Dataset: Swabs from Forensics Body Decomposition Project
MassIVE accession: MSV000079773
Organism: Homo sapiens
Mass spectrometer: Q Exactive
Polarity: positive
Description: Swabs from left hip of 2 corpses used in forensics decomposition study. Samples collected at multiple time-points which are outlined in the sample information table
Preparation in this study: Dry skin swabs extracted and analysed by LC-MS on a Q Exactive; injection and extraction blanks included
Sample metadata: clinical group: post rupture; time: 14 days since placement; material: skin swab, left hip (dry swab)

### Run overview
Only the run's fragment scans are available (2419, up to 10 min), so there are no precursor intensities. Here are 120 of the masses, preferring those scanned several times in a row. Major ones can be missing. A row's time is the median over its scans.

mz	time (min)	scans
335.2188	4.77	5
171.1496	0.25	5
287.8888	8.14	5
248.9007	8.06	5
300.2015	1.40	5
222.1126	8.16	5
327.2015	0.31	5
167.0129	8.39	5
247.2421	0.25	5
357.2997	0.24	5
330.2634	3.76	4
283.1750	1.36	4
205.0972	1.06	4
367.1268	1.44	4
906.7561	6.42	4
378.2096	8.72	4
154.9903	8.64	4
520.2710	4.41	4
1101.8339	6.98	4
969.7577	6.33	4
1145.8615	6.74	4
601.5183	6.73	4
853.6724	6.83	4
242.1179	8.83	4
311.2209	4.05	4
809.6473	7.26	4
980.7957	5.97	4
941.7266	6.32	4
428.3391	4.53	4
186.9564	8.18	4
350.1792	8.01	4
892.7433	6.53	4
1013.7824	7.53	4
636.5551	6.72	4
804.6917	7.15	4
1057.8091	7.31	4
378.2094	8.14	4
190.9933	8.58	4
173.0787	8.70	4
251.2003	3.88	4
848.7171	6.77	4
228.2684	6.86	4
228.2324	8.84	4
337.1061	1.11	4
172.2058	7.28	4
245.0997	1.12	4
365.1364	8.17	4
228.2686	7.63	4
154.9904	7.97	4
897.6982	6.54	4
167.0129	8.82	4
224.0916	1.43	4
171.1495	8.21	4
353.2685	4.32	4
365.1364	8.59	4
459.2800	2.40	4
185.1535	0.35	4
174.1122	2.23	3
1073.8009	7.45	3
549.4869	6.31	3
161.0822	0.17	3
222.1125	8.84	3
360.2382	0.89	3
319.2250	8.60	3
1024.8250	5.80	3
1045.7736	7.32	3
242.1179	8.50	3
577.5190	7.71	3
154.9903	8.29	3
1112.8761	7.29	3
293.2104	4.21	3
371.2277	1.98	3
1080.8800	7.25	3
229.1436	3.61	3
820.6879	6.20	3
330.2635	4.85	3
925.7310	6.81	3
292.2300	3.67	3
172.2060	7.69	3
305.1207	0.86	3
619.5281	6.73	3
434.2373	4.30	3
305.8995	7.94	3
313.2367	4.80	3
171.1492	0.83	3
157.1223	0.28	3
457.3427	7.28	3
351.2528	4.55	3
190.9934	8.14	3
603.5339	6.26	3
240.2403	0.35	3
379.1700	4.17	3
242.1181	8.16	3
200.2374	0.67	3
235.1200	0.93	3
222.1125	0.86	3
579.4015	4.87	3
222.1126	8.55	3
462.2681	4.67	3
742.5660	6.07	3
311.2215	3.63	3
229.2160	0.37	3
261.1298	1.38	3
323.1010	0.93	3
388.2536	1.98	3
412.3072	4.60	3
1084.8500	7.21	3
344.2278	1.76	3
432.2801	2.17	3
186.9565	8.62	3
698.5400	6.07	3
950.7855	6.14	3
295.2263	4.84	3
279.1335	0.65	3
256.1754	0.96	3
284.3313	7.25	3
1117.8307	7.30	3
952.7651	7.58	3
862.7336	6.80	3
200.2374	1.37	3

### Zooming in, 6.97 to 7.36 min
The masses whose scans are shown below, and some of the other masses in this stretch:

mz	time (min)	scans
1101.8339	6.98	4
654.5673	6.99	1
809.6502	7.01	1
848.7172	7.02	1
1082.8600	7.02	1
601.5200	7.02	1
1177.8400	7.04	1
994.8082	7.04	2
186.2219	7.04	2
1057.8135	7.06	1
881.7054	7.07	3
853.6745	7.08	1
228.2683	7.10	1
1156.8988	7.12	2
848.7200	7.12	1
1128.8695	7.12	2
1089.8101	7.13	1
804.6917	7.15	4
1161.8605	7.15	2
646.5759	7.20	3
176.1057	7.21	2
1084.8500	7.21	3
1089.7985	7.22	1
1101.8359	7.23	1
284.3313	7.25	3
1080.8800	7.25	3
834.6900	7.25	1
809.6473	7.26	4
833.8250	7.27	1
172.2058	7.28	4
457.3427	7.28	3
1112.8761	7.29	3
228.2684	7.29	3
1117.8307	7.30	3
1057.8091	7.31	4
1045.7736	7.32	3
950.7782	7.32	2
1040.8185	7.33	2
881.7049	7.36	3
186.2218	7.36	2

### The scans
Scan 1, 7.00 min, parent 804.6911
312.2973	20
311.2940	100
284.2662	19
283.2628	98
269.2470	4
[M+NH4]+ of C46H90O9; probably CCCCCCCCCCCCCCCCCC(=O)OCCOCCOCCOCCOCCOCCOC(=O)CCCCCCCCCCCCCCC or a near isomer. (p = 0.73).
Peak assignments: 269.2470 C17H33O2+ | 283.2628 C18H35O2+ | 311.2940 C20H39O2+

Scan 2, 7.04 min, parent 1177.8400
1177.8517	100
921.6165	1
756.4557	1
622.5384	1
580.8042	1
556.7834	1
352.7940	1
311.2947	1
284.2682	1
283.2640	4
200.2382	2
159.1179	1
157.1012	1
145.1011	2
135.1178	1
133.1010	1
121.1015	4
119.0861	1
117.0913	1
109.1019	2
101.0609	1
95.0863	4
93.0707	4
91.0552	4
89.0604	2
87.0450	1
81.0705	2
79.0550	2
Fragments with one fitting formula: 159.1179 C12H15+, 157.1012 C12H13+, 145.1011 C11H13+, 135.1178 C10H15+, 119.0861 C9H11+, 117.0913 C6H13O2+, 109.1019 C8H13+, 95.0863 C7H11+, 93.0707 C7H9+, 91.0552 C7H7+, 89.0604 C4H9O2+, 87.0450 C4H7O2+, 81.0705 C6H9+, 79.0550 C6H7+. Often a marker: 91.0552 (benzyl or tropylium), 89.0604 (polyethylene glycol unit); isomers are possible.

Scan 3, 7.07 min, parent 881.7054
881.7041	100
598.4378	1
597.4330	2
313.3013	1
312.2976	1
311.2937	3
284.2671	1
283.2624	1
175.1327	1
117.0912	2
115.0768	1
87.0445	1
C50H98NaO10+; most likely C50H98O10 as [M+Na]+. No structure assigned. (p = 0.74).
Peak assignments: 87.0445 C4H7O2+ | 117.0912 C6H13O2+ | 175.1327 C9H19O3+ | 283.2624 C18H35O2+ | 311.2937 C20H39O2+ | 597.4330 C32H62NaO8+ | 881.7041 C50H98NaO10+ (precursor)
Possible structures for C50H98O10 [M+Na]+ (probability): CCCCCCCCCCCCCCCCCC(=O)OCCOCCOCCOCCOCCOCCOCCOC(=O)CCCCCCCCCCCCCCCCC, p=45% | CCCCCCCCCCCCCCCCCC(=O)OCC(COCCOCCOCCOCCOCCOC)OC(=O)CCCCCCCCCCCCCCCCC, p=4% | none of these, p=51%

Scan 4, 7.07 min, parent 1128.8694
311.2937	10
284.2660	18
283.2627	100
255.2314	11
Ion formula probably C60H122NO17+. (p = 0.50).
Peak assignments: 255.2314 C16H31O2+ | 283.2627 C18H35O2+ | 311.2937 C20H39O2+
Possible structures for C60H118O17 [M+NH4]+ (probability): CCCCCCCCCCCCCCCC(=O)OCCOCCOCCOCCOCCOCCOCCOCCOCCOCCOCCOCCOCCOCCOC(=O)CCCCCCCCCCCCCCC (in silico), p=14% | none of these, p=86%

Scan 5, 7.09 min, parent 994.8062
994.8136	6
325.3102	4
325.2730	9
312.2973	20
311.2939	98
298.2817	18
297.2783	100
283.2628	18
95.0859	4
Ion formula probably C55H112NO13+. (p = 0.59).
Peak assignments: 95.0859 C7H11+ | 283.2628 C18H35O2+ | 297.2783 C19H37O2+ | 311.2939 C20H39O2+ | 325.2730 C20H37O3+ | 325.3102 C21H41O2+ | 994.8136 C55H112NO13+ (precursor)
Possible structures for C55H108O13 [M+NH4]+ (probability): CCCCCCCCCCCCCCCCCC(=O)OCCOCCOCCOCCOCCOCCOCCOCCOCCOCCOC(=O)CCCCCCCCCCCCCCCC (in silico), p=22% | none of these, p=78%

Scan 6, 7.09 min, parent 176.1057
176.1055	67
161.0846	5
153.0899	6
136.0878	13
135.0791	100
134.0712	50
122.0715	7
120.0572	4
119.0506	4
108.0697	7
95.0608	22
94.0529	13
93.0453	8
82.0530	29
Fragments with one fitting formula: 134.0712 C7H8N3+, 122.0715 C6H8N3+.

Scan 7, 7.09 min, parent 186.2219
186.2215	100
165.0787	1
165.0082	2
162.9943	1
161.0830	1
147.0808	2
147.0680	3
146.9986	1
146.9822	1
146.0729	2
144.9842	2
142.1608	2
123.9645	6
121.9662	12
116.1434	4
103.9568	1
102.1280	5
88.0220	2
Ion formula probably C12H28N+. Possibly formed in the source.

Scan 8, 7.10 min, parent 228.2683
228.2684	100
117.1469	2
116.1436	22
Composition C15H34N+; not identified further. (p = 1.00). Likely class: Organonitrogen compounds.
Peak assignments: 116.1436 C7H18N+ | 228.2684 C15H34N+ (precursor)

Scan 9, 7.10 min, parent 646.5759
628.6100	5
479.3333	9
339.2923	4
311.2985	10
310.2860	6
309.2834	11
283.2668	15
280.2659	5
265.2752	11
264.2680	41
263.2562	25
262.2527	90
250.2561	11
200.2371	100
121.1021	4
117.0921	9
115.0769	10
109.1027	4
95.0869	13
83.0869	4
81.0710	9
Formula candidates: C41H76NO4+, score 0.62. Assuming C41H76NO4+: fragment formulas: 264.2680 C18H34N+, 262.2527 C18H32N+, 200.2371 C13H30N+, 117.0921 C6H13O2+, 81.0710 C6H9+.

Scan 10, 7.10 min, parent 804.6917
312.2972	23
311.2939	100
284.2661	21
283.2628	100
[M+NH4]+ of C46H90O9; probably CCCCCCCCCCCCCCCCCC(=O)OCCOCCOCCOCCOCCOCCOC(=O)CCCCCCCCCCCCCCC or a near isomer. (p = 0.73).
Peak assignments: 283.2628 C18H35O2+ | 311.2939 C20H39O2+

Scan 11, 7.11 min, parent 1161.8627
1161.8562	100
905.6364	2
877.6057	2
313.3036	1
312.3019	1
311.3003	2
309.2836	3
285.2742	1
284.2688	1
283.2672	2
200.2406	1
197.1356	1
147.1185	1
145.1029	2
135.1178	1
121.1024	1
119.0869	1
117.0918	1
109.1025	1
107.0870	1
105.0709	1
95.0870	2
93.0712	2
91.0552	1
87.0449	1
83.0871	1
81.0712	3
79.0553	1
Fragments with one fitting formula: 135.1178 C10H15+, 117.0918 C6H13O2+, 105.0709 C8H9+, 91.0552 C7H7+, 87.0449 C4H7O2+. Often a marker: 91.0552 (benzyl or tropylium); isomers are possible.

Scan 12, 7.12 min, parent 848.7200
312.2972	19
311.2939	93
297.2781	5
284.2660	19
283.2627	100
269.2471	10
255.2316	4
[M+NH4]+ of C48H94O10; probably CCCCCCCCCCCCCCCCCC(=O)OCCOCCOCCOCCOCCOCCOCCOC(=O)CCCCCCCCCCCCCCC or a near isomer. (p = 0.74). Likely class: Glycerolipids.
Peak assignments: 255.2316 C16H31O2+ | 269.2471 C17H33O2+ | 283.2627 C18H35O2+ | 297.2781 C19H37O2+ | 311.2939 C20H39O2+

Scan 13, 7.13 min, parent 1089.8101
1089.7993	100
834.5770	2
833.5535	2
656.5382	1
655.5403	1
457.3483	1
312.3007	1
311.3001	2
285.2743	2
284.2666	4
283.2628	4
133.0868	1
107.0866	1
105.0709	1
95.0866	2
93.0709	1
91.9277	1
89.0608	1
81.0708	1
Fragments with one fitting formula: 105.0709 C8H9+, 93.0709 C7H9+, 81.0708 C6H9+.

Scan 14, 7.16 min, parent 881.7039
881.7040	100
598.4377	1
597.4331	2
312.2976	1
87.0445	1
Ion formula probably C50H98NaO10+. A better scan would help confirm this. (p = 0.72).
Peak assignments: 87.0445 C4H7O2+ | 597.4331 C32H62NaO8+ | 881.7040 C50H98NaO10+ (precursor)
Possible structures for C50H98O10 [M+Na]+ (probability): CCCCCCCCCCCCCCCCCC(=O)OCCOCCOCCOCCOCCOCCOCCOC(=O)CCCCCCCCCCCCCCCCC, p=28% | CCCCCCCCCCCCCCCCCC(=O)OCC(COCCOCCOCCOCCOCCOC)OC(=O)CCCCCCCCCCCCCCCCC, p=3% | none of these, p=69%

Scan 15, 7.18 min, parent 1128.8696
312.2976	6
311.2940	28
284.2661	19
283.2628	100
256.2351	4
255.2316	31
Ion formula probably C60H122NO17+. (p = 0.50).
Peak assignments: 255.2316 C16H31O2+ | 283.2628 C18H35O2+ | 311.2940 C20H39O2+
Possible structures for C60H118O17 [M+NH4]+ (probability): CCCCCCCCCCCCCCCC(=O)OCCOCCOCCOCCOCCOCCOCCOCCOCCOCCOCCOCCOCCOCCOC(=O)CCCCCCCCCCCCCCC (in silico), p=14% | none of these, p=86%

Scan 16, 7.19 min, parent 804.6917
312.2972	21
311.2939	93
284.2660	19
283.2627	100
[M+NH4]+ of C46H90O9; probably CCCCCCCCCCCCCCCCCC(=O)OCCOCCOCCOCCOCCOCCOC(=O)CCCCCCCCCCCCCCC or a near isomer. (p = 0.73).
Peak assignments: 283.2627 C18H35O2+ | 311.2939 C20H39O2+

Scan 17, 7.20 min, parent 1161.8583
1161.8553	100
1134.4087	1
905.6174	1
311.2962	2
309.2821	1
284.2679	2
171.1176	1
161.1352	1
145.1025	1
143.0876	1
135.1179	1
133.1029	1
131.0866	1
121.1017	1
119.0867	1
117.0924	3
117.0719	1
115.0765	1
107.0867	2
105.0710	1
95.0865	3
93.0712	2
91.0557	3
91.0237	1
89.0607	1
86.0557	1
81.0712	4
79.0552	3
Fragments with one fitting formula: 171.1176 C13H15+, 135.1179 C10H15+, 131.0866 C10H11+, 95.0865 C7H11+, 89.0607 C4H9O2+, 79.0552 C6H7+. Often a marker: 89.0607 (polyethylene glycol unit); isomers are possible.

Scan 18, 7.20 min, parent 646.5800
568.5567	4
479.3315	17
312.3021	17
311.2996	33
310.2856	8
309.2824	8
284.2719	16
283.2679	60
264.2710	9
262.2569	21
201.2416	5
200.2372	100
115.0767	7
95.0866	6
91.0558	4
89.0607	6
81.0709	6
Fragments with one fitting formula: 95.0866 C7H11+, 89.0607 C4H9O2+, 81.0709 C6H9+.

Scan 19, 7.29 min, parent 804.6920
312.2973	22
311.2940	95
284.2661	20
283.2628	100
[M+NH4]+ of C46H90O9; probably CCCCCCCCCCCCCCCCCC(=O)OCCOCCOCCOCCOCCOCCOC(=O)CCCCCCCCCCCCCCC or a near isomer. (p = 0.73).
Peak assignments: 283.2628 C18H35O2+ | 311.2940 C20H39O2+

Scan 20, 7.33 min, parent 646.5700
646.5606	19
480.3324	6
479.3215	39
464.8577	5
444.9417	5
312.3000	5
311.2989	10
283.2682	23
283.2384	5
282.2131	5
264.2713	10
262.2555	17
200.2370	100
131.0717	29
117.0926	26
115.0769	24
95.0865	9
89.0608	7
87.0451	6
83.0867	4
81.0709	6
Fragments with one fitting formula: 95.0865 C7H11+, 87.0451 C4H7O2+, 81.0709 C6H9+.

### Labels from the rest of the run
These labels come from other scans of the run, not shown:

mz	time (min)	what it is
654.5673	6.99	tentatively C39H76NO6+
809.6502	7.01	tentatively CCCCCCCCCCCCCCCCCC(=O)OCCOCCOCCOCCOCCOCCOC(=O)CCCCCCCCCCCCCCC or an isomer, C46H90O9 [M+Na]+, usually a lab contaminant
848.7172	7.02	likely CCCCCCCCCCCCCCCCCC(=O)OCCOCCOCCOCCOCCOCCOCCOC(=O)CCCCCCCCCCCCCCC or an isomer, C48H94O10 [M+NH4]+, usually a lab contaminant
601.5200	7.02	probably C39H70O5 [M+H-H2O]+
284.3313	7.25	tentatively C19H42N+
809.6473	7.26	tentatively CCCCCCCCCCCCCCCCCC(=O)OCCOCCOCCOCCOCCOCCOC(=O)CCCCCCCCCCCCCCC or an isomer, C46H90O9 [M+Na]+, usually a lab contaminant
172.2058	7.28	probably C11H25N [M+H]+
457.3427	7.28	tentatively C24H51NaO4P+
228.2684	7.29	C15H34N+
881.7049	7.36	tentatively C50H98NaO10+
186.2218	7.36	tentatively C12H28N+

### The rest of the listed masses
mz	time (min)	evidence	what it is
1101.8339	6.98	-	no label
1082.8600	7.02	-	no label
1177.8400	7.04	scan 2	no label
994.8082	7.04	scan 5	tentatively C55H112NO13+
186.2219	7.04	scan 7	tentatively C12H28N+
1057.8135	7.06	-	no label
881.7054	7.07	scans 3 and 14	probably C50H98O10 [M+Na]+
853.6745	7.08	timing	probably [M+Na]+ of the molecule that gives 848.7200 (C48H94O10), usually a lab contaminant
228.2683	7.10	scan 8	C15H34N+
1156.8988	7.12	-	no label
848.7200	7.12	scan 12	likely CCCCCCCCCCCCCCCCCC(=O)OCCOCCOCCOCCOCCOCCOCCOC(=O)CCCCCCCCCCCCCCC or an isomer, C48H94O10 [M+NH4]+, usually a lab contaminant
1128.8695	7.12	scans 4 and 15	tentatively C60H122NO17+
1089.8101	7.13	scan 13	no label
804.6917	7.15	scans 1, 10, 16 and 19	likely CCCCCCCCCCCCCCCCCC(=O)OCCOCCOCCOCCOCCOCCOC(=O)CCCCCCCCCCCCCCC or an isomer, C46H90O9 [M+NH4]+, usually a lab contaminant
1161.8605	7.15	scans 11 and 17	no label
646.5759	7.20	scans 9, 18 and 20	no label
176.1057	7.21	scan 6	no label
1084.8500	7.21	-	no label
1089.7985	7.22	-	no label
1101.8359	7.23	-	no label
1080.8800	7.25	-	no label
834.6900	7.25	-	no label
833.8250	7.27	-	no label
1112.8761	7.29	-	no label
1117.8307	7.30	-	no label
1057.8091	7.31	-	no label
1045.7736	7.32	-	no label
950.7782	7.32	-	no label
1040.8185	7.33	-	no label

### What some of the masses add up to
- At 7.12 min, 2 masses probably come from one molecule, likely CCCCCCCCCCCCCCCCCC(=O)OCCOCCOCCOCCOCCOCCOCCOC(=O)CCCCCCCCCCCCCCC or an isomer (C48H94O10), usually a lab contaminant: 848.7200 [M+NH4]+ and 853.6745 [M+Na]+.